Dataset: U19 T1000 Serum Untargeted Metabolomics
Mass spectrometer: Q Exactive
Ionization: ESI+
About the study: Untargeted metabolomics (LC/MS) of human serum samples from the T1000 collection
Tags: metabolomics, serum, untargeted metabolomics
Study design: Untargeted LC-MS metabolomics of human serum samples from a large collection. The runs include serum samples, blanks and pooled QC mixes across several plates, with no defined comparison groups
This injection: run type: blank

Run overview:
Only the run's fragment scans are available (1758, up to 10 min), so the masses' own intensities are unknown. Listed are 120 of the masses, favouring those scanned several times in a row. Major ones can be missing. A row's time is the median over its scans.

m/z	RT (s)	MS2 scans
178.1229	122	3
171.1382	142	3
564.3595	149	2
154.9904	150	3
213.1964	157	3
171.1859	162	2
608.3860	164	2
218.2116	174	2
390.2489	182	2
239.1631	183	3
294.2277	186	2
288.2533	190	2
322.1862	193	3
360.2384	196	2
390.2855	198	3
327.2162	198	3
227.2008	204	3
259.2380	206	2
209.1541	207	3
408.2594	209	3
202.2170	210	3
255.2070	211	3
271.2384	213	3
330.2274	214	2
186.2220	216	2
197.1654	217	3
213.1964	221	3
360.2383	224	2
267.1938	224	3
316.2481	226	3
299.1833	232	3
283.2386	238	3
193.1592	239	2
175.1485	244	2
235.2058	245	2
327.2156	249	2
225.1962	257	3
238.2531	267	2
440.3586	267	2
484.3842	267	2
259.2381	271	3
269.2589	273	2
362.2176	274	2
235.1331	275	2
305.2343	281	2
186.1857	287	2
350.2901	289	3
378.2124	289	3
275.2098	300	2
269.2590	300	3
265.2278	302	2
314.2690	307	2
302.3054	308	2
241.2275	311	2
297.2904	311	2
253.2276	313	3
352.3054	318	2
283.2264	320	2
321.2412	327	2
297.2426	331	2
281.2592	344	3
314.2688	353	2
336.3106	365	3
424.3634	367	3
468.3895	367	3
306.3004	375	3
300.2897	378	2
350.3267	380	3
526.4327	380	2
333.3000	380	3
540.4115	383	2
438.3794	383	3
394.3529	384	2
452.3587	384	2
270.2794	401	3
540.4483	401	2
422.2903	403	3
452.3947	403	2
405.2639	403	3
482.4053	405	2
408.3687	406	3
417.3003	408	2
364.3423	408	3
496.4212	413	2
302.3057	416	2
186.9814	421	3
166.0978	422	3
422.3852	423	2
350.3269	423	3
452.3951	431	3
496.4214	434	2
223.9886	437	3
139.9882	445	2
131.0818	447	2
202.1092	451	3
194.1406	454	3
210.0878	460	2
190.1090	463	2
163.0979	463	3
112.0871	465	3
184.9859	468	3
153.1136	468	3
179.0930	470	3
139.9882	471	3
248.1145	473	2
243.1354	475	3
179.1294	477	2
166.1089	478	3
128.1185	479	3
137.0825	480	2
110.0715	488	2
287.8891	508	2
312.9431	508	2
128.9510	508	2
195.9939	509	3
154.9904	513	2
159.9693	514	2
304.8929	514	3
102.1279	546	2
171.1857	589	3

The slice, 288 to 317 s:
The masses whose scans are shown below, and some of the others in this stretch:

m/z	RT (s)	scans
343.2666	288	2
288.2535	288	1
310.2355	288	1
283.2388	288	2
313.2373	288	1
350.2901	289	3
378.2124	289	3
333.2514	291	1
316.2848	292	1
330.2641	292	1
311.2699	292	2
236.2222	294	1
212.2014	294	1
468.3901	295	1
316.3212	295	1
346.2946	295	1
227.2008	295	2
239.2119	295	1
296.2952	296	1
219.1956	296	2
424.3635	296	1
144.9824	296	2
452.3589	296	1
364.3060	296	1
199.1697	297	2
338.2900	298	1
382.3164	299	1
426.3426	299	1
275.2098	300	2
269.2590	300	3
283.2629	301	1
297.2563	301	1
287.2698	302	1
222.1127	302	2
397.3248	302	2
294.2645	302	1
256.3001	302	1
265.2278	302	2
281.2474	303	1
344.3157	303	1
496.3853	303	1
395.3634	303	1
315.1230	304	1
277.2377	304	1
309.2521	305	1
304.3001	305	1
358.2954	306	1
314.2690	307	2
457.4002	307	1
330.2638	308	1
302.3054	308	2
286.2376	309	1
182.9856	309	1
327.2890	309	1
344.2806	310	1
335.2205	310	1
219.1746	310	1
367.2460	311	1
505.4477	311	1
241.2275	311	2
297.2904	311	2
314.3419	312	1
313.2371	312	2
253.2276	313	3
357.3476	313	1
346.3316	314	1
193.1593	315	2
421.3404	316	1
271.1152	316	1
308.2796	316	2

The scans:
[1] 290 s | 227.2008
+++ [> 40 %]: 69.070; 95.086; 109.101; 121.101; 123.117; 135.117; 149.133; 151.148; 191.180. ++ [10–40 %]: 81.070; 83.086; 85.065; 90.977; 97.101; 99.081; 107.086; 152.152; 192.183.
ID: Composition C14H27O2+; not identified further.
Fragment ions: 191.180 C14H23+ (loss of 2 H2O); 151.148 C11H19+ (loss of C3H8O2); 149.133 C11H17+; 109.101 C8H13+ (loss of C6H14O2); 107.086 C8H11+; 99.081 C6H11O+ (loss of C8H16O); 97.101 C7H13+ (loss of C7H14O2); 95.086 C7H11+ (loss of C7H16O2); 85.065 C5H9O+ (loss of C9H18O); 83.086 C6H11+ (loss of C8H16O2); 81.070 C6H9+ (loss of C8H18O2); 69.070 C5H9+ (loss of C9H18O2)

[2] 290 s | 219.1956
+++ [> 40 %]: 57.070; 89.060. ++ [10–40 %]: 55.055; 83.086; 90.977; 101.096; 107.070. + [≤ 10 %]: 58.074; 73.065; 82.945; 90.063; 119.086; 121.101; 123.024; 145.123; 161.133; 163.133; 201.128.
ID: Composition C12H27O3+; not identified further. Likely class: Organooxygen compounds.
Fragment ions: 163.133 C8H19O3+ (loss of C4H8); 145.123 C8H17O2+ (loss of C4H10O); 107.070 C4H11O3+ (loss of C8H16); 101.096 C6H13O+ (loss of C6H14O2); 83.086 C6H11+; 57.070 C4H9+ (loss of C8H18O3); 55.055 C4H7+

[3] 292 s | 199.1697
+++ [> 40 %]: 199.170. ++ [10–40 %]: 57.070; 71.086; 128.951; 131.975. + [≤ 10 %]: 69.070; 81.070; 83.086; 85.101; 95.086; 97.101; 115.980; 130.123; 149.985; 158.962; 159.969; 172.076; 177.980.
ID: Ion C12H23O2+, likely [M+H]+ of C12H22O2; structure open.

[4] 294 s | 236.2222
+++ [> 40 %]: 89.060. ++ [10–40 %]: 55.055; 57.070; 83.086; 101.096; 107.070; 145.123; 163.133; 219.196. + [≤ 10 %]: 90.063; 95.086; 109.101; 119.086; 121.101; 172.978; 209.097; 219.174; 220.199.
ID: [M+NH4]+ of C12H26O3, probably 1-[2-(2-butoxyethoxy)ethoxy]butane, CCCCOCCOCCOCCCC.
Fragment ions: 219.196 C12H27O3+ (loss of NH3); 163.133 C8H19O3+ (loss of C4H11N); 109.101 C8H13+; 107.070 C4H11O3+ (loss of C8H19N); 101.096 C6H13O+; 95.086 C7H11+; 83.086 C6H11+; 57.070 C4H9+; 55.055 C4H7+
Structure candidates for C12H26O3 [M+NH4]+, most likely first: 1-[2-(2-butoxyethoxy)ethoxy]butane, CCCCOCCOCCOCCCC 0.75; something else 0.25

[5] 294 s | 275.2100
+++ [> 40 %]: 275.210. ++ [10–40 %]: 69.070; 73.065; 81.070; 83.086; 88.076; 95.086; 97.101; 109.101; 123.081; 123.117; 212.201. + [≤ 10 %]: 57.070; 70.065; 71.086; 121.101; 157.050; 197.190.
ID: Low-mass fragments fit 109.101 C8H13+, 97.101 C7H13+, 95.086 C7H11+, 88.076 C4H10NO+, 83.086 C6H11+, 81.070 C6H9+, 71.086 C5H11+, 70.065 C4H8N+, 69.070 C5H9+, 57.070 C4H9+.

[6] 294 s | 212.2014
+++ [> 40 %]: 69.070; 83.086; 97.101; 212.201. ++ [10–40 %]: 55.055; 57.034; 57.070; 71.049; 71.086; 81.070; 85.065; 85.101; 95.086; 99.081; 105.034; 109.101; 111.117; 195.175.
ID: Composition C13H26NO+; not identified further.
Fragment ions: 212.201 C13H26NO+ precursor; 195.175 C13H23O+ (loss of NH3); 111.117 C8H15+ (loss of C5H11NO); 109.101 C8H13+ (loss of C5H13NO); 99.081 C6H11O+ (loss of C7H15N); 97.101 C7H13+ (loss of C6H13NO); 95.086 C7H11+ (loss of C6H15NO); 85.101 C6H13+ (loss of C7H13NO); 85.065 C5H9O+ (loss of C8H17N); 83.086 C6H11+ (loss of C7H15NO); 81.070 C6H9+ (loss of C7H17NO); 71.086 C5H11+ (loss of C8H15NO); 71.049 C4H7O+ (loss of C9H19N); 69.070 C5H9+ (loss of C8H17NO); 57.070 C4H9+ (loss of C9H17NO); 57.034 C3H5O+ (loss of C10H21N); 55.055 C4H7+ (loss of C9H19NO)

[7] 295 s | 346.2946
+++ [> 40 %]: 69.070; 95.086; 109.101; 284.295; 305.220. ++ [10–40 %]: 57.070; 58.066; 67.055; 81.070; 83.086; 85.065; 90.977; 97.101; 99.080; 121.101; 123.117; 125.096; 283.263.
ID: Composition C19H40NO4+; not identified further.
Fragment ions: 284.295 C18H38NO+ (loss of CH2O3); 283.263 C18H35O2+ (loss of CH5NO2); 125.096 C8H13O+; 109.101 C8H13+; 99.080 C6H11O+; 97.101 C7H13+; 95.086 C7H11+; 85.065 C5H9O+; 83.086 C6H11+; 81.070 C6H9+; 69.070 C5H9+; 67.055 C5H7+; 57.070 C4H9+

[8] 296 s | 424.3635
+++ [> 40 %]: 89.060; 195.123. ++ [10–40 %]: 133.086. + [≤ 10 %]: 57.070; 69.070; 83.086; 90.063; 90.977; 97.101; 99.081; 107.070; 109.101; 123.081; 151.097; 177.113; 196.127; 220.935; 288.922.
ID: Ion C22H50NO6+, likely [M+NH4]+ of C22H46O6; structure open.
Fragment ions: 195.123 C8H19O5+; 151.097 C6H15O4+; 123.081 C8H11O+; 107.070 C4H11O3+

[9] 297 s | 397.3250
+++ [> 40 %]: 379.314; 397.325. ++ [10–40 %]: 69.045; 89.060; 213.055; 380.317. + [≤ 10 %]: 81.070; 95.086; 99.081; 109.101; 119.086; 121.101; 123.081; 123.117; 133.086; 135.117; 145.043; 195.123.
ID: Neutral losses: H2O to 379.314. Low-mass fragments fit 135.117 C10H15+, 119.086 C9H11+, 109.101 C8H13+, 95.086 C7H11+, 89.060 C4H9O2+, 81.070 C6H9+, 69.045 C3H5N2+.

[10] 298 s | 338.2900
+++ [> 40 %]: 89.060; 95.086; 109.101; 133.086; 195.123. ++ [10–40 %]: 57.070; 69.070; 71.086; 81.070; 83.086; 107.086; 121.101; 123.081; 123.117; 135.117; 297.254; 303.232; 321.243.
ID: Low-mass fragments fit 135.117 C10H15+, 109.101 C8H13+, 107.086 C8H11+, 95.086 C7H11+, 89.060 C4H9O2+, 83.086 C6H11+, 81.070 C6H9+, 71.086 C5H11+, 69.070 C5H9+, 57.070 C4H9+.

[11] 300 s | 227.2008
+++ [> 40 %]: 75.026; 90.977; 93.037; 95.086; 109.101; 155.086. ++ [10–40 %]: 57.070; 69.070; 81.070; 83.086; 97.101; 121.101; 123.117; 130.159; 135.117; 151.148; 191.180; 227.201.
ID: Ion C14H27O2+, likely [M+H]+ of C14H26O2; structure open.
Fragment ions: 227.201 C14H27O2+ precursor; 191.180 C14H23+ (loss of 2 H2O); 151.148 C11H19+ (loss of C3H8O2); 109.101 C8H13+ (loss of C6H14O2); 97.101 C7H13+ (loss of C7H14O2); 95.086 C7H11+ (loss of C7H16O2); 83.086 C6H11+ (loss of C8H16O2); 81.070 C6H9+ (loss of C8H18O2); 69.070 C5H9+ (loss of C9H18O2); 57.070 C4H9+ (loss of C10H18O2)

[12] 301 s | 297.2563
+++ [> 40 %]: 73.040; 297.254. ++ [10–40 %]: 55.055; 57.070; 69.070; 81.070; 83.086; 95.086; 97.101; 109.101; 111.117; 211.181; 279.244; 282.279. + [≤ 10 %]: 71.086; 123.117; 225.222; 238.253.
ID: Low-mass fragments fit 111.117 C8H15+, 109.101 C8H13+, 97.101 C7H13+, 95.086 C7H11+, 83.086 C6H11+, 81.070 C6H9+, 73.040 C2H5N2O+, 71.086 C5H11+, 69.070 C5H9+, 57.070 C4H9+, 55.055 C4H7+.

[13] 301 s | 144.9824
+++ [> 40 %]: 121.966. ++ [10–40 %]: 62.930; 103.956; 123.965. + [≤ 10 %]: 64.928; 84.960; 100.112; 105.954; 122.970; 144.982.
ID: Reads as inorganic or metal-containing ion.

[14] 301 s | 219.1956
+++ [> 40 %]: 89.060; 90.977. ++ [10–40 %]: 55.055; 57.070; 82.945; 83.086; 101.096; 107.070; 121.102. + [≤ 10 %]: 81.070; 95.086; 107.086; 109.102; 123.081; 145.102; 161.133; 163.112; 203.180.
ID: Appears at about the same time as scan 4, and the two masses fit one molecule, C12H26O3, as [M+NH4]+ there and [M+H]+ here. The ion is then C12H27O3+.
Fragment ions: 109.102 C8H13+; 107.086 C8H11+; 107.070 C4H11O3+ (loss of C8H16); 101.096 C6H13O+ (loss of C6H14O2); 95.086 C7H11+; 83.086 C6H11+; 81.070 C6H9+; 57.070 C4H9+ (loss of C8H18O3); 55.055 C4H7+

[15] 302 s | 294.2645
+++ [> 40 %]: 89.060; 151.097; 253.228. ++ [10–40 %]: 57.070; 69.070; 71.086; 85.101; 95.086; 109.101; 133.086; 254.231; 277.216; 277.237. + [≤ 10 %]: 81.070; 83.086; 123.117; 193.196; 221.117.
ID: Ion C15H36NO4+, likely [M+NH4]+ of C15H32O4; structure open.
Fragment ions: 277.237 C15H33O4+ (loss of NH3); 193.196 C14H25+; 151.097 C6H15O4+ (loss of C9H21N); 109.101 C8H13+; 95.086 C7H11+; 85.101 C6H13+; 83.086 C6H11+; 81.070 C6H9+; 71.086 C5H11+; 69.070 C5H9+; 57.070 C4H9+
Structure candidates for C15H32O4 [M+NH4]+, most likely first: 2-[2-(2-nonoxyethoxy)ethoxy]ethanol, CCCCCCCCCOCCOCCOCCO 0.26; something else 0.74

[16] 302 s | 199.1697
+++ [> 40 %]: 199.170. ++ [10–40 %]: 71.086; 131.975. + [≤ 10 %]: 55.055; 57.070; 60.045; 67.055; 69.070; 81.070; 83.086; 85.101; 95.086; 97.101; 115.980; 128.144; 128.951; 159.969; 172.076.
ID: Ion C12H23O2+, likely [M+H]+ of C12H22O2; structure open.
Fragment ions: 199.170 C12H23O2+ precursor; 97.101 C7H13+ (loss of C5H10O2); 95.086 C7H11+ (loss of C5H12O2); 85.101 C6H13+ (loss of C6H10O2); 83.086 C6H11+ (loss of C6H12O2); 81.070 C6H9+ (loss of C6H14O2); 71.086 C5H11+ (loss of C7H12O2); 69.070 C5H9+ (loss of C7H14O2); 67.055 C5H7+ (loss of C7H16O2); 57.070 C4H9+ (loss of C8H14O2); 55.055 C4H7+ (loss of C8H16O2)

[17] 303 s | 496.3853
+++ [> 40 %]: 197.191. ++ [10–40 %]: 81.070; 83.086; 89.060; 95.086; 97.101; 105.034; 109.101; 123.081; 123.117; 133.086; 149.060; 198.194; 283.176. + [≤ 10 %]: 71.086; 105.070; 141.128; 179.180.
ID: Ion C25H54NO8+, likely [M+NH4]+ of C25H50O8; structure open.
Fragment ions: 283.176 C12H27O7+; 197.191 C13H25O+; 179.180 C13H23+; 149.060 C9H9O2+; 141.128 C9H17O+; 133.086 C6H13O3+; 123.081 C8H11O+; 109.101 C8H13+; 105.070 C8H9+; 105.034 C7H5O+; 97.101 C7H13+; 95.086 C7H11+; 89.060 C4H9O2+; 83.086 C6H11+; 81.070 C6H9+; 71.086 C5H11+

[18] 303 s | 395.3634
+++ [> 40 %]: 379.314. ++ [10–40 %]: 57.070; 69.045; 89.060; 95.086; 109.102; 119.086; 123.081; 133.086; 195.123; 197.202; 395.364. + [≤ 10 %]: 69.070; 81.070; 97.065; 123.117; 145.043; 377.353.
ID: Low-mass fragments fit 119.086 C9H11+, 109.102 C8H13+, 95.086 C7H11+, 89.060 C4H9O2+, 81.070 C6H9+, 69.070 C5H9+, 69.045 C3H5N2+, 57.070 C4H9+.

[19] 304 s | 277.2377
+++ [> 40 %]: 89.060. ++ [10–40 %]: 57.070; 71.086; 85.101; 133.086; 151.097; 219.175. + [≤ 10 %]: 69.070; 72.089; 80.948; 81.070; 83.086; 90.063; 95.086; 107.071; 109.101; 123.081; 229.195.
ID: Appears at about the same time as scan 15, and the two masses fit one molecule, C15H32O4, as [M+NH4]+ there and [M+H]+ here. Tentatively 2-[2-(2-nonoxyethoxy)ethoxy]ethanol, CCCCCCCCCOCCOCCOCCO (C15H32O4, [M+H]+).
Fragment ions: 151.097 C6H15O4+ (loss of C9H18); 123.081 C8H11O+; 107.071 C4H11O3+ (loss of C11H22O); 85.101 C6H13+ (loss of C9H20O4); 71.086 C5H11+; 69.070 C5H9+; 57.070 C4H9+
Structure candidates for C15H32O4 [M+H]+, most likely first: 2-[2-(2-nonoxyethoxy)ethoxy]ethanol, CCCCCCCCCOCCOCCOCCO 0.62; something else 0.38

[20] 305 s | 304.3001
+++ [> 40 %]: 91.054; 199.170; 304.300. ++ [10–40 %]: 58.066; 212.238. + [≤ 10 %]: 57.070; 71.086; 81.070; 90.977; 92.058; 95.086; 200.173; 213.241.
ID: Benzododecinium, CCCCCCCCCCCC[N+](C)(C)Cc1ccccc1 or a close isomer (C21H38N, [M]+). Likely class: Benzene and substituted derivatives.
Fragment ions: 304.300 C21H38N+ precursor; 212.238 C14H30N+ (loss of C7H8); 91.054 C7H7+; 58.066 C3H8N+

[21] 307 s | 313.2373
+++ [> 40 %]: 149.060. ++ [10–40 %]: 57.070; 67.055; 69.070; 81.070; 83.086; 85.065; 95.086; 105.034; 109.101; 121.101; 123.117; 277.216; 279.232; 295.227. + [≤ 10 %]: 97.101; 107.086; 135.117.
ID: Probably FA 18:2;O2, C18H32O4, as [M+H]+.
Fragment ions: 295.227 C18H31O3+ (loss of H2O); 277.216 C18H29O2+ (loss of 2 H2O); 149.060 C9H9O2+; 135.117 C10H15+ (loss of C8H18O4); 109.101 C8H13+; 107.086 C8H11+; 105.034 C7H5O+; 97.101 C7H13+; 95.086 C7H11+; 85.065 C5H9O+; 83.086 C6H11+; 81.070 C6H9+; 69.070 C5H9+; 67.055 C5H7+; 57.070 C4H9+

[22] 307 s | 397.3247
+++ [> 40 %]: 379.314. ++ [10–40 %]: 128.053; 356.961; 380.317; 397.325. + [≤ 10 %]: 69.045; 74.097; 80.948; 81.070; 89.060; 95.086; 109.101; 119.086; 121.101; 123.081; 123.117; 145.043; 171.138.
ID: Neutral losses: H2O to 379.314. Low-mass fragments fit 119.086 C9H11+, 109.101 C8H13+, 95.086 C7H11+, 89.060 C4H9O2+, 81.070 C6H9+, 74.097 C4H12N+, 69.045 C3H5N2+. Formula candidates: C23H45N2OS+ 0.18.

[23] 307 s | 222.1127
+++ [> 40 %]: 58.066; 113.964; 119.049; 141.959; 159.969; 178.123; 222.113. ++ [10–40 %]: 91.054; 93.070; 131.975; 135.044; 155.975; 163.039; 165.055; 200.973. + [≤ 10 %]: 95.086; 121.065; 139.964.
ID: Tentative composition C12H16NO3+.

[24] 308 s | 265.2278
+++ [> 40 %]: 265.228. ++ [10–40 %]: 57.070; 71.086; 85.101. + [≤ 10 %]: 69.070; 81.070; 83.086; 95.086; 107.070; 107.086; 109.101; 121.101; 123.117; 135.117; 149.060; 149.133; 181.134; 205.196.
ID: Low-mass fragments fit 149.133 C11H17+, 135.117 C10H15+, 109.101 C8H13+, 107.086 C8H11+, 95.086 C7H11+, 85.101 C6H13+, 83.086 C6H11+, 81.070 C6H9+, 71.086 C5H11+, 69.070 C5H9+, 57.070 C4H9+. Formula candidates: C16H29N2O+ 0.32.

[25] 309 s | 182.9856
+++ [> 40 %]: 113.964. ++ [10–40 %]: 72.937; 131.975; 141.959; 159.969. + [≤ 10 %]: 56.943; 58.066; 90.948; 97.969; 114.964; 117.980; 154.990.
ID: Reads as inorganic or metal-containing ion.

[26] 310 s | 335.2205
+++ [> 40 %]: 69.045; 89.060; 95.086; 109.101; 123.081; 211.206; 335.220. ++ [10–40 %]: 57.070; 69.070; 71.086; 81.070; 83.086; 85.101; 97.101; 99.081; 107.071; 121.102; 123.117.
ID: Elutes with scan 21, and together they fit one molecule, C18H32O4, as [M+H]+ there and [M+Na]+ here. Tentatively the lipid FA 18:2;O2 (C18H32O4, [M+Na]+). This ion alone may not settle the call.
Fragment ions: 335.220 C18H32NaO4+ precursor; 211.206 C14H27O+ (loss of C4H5NaO3); 123.081 C8H11O+; 109.101 C8H13+; 107.071 C4H11O3+; 99.081 C6H11O+; 97.101 C7H13+; 95.086 C7H11+; 85.101 C6H13+; 83.086 C6H11+; 81.070 C6H9+; 71.086 C5H11+; 69.070 C5H9+; 57.070 C4H9+

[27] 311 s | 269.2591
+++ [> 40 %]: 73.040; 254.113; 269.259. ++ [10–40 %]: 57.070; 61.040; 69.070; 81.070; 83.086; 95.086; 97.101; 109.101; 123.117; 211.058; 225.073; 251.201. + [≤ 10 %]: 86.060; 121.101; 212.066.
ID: Ion C16H33N2O+, likely [M+H]+ of C16H32N2O; structure open. A better scan would help confirm this.
Fragment ions: 269.259 C16H33N2O+ precursor; 109.101 C8H13+ (loss of C8H20N2O); 97.101 C7H13+ (loss of C9H20N2O); 95.086 C7H11+ (loss of C9H22N2O); 86.060 C4H8NO+ (loss of C12H25N); 83.086 C6H11+ (loss of C10H22N2O); 81.070 C6H9+ (loss of C10H24N2O); 73.040 C2H5N2O+ (loss of C14H28); 69.070 C5H9+; 57.070 C4H9+

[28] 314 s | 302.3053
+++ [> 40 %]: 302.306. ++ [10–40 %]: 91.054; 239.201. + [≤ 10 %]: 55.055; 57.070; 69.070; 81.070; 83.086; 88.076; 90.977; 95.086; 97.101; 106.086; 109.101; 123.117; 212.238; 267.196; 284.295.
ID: Composition C18H40NO2+; not identified further.
Fragment ions: 302.306 C18H40NO2+ precursor; 284.295 C18H38NO+ (loss of H2O); 212.238 C14H30N+ (loss of C4H10O2); 109.101 C8H13+; 97.101 C7H13+; 95.086 C7H11+; 83.086 C6H11+; 81.070 C6H9+; 69.070 C5H9+; 57.070 C4H9+; 55.055 C4H7+

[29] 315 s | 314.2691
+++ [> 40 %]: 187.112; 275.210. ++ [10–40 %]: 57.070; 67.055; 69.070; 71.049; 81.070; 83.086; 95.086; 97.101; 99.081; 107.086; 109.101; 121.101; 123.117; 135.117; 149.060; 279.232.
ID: Ion C18H36NO3+, likely [M+NH4]+ of C18H32O3; structure open.
Fragment ions: 279.232 C18H31O2+ (loss of H2O + NH3); 135.117 C10H15+; 109.101 C8H13+; 107.086 C8H11+; 99.081 C6H11O+; 97.101 C7H13+; 95.086 C7H11+; 83.086 C6H11+; 81.070 C6H9+; 71.049 C4H7O+; 69.070 C5H9+; 67.055 C5H7+; 57.070 C4H9+

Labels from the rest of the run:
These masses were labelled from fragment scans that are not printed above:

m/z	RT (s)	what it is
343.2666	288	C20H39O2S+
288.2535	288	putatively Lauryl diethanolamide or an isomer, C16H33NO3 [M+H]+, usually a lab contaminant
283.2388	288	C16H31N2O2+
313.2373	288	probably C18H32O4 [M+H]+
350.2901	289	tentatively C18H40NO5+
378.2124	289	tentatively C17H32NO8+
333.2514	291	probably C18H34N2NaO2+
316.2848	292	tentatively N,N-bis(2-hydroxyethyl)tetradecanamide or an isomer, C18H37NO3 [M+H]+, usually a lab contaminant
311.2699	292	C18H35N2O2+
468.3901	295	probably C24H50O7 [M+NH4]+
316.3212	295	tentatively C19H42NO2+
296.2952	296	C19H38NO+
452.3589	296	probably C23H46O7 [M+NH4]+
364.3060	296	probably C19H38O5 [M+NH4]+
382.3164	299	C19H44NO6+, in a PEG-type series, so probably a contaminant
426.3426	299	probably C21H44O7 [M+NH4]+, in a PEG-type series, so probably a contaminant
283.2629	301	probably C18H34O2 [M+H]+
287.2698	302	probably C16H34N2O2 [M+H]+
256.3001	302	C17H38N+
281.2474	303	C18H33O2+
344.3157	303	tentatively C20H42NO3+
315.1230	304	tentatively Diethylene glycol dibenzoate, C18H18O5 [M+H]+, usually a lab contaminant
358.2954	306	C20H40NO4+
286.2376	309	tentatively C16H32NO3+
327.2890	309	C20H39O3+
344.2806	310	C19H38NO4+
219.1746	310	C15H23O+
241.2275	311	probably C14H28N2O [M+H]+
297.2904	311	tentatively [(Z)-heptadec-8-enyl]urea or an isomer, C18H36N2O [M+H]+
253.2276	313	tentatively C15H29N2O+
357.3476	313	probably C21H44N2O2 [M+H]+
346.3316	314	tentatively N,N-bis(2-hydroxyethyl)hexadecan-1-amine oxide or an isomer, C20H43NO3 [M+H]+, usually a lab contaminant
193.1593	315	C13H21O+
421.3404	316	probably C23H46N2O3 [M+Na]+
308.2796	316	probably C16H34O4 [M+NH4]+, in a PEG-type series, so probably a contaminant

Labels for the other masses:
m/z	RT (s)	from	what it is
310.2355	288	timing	probably [M+Na]+ of the molecule that gives 288.2535 (putatively Lauryl diethanolamide or an isomer), usually a lab contaminant
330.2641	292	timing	probably [M+NH4]+ of the molecule that gives 313.2373 (C18H32O4)
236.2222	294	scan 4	likely 1-[2-(2-butoxyethoxy)ethoxy]butane, C12H26O3 [M+NH4]+, usually a lab contaminant
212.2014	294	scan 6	C13H26NO+
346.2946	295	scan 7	C19H40NO4+
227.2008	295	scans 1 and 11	probably C14H26O2 [M+H]+
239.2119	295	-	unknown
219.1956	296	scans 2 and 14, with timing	probably [M+H]+ of the molecule that gives 236.2222 (likely 1-[2-(2-butoxyethoxy)ethoxy]butane), usually a lab contaminant
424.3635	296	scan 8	probably C22H46O6 [M+NH4]+
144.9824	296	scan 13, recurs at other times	probably an inorganic or metal-containing ion (perhaps background, or a peak's tail)
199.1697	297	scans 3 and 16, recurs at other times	probably C12H22O2 [M+H]+ (perhaps background, or a peak's tail)
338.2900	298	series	likely an ethoxylated polymer, one of a series with steps of C2H4O
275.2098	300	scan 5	unknown
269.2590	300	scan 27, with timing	probably [M+H-H2O]+ of the molecule that gives 287.2698 (C16H34N2O2)
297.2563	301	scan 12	unknown
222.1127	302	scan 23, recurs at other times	tentatively C12H16NO3+ (perhaps background, or a peak's tail)
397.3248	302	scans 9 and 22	unknown
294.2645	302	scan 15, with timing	probably [M+NH4]+ of the molecule that gives 277.2377 (tentatively 2-[2-(2-nonoxyethoxy)ethoxy]ethanol), usually a lab contaminant
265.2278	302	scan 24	unknown
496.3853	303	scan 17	probably C25H50O8 [M+NH4]+
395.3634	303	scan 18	unknown
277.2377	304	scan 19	tentatively 2-[2-(2-nonoxyethoxy)ethoxy]ethanol, C15H32O4 [M+H]+, usually a lab contaminant
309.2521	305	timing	probably [M+Na]+ of the molecule that gives 287.2698 (C16H34N2O2)
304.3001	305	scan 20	Benzododecinium or an isomer, C21H38N [M]+, usually a lab contaminant
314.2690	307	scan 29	probably C18H32O3 [M+NH4]+
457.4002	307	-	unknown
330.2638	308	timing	probably [M+NH4]+ of the molecule that gives 313.2371 (likely FA 18:2;O2)
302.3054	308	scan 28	C18H40NO2+
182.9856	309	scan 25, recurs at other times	probably an inorganic or metal-containing ion (perhaps background, or a peak's tail)
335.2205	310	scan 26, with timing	probably [M+Na]+ of the molecule that gives 313.2371 (likely FA 18:2;O2)
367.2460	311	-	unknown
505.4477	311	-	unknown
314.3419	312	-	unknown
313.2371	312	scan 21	likely FA 18:2;O2, C18H32O4 [M+H]+
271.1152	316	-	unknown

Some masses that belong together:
- At 288 s, 2 masses probably come from one molecule, putatively Lauryl diethanolamide or an isomer (C16H33NO3), usually a lab contaminant: 288.2535 [M+H]+ and 310.2355 [M+Na]+.
- At 288 s, 2 masses probably come from one molecule, C18H32O4: 313.2373 [M+H]+ and 330.2641 [M+NH4]+.
- At 294 s, 2 masses probably come from one molecule, likely 1-[2-(2-butoxyethoxy)ethoxy]butane (C12H26O3), usually a lab contaminant: 236.2222 [M+NH4]+ and 219.1956 [M+H]+.
- At 302 s, 3 masses probably come from one molecule, C16H34N2O2: 287.2698 [M+H]+, 309.2521 [M+Na]+ and 269.2590 [M+H-H2O]+.
- At 304 s, 2 masses probably come from one molecule, tentatively 2-[2-(2-nonoxyethoxy)ethoxy]ethanol (C15H32O4), usually a lab contaminant: 277.2377 [M+H]+ and 294.2645 [M+NH4]+.
- At 312 s, 3 masses probably come from one molecule, likely FA 18:2;O2 (C18H32O4): 313.2371 [M+H]+, 335.2205 [M+Na]+ and 330.2638 [M+NH4]+.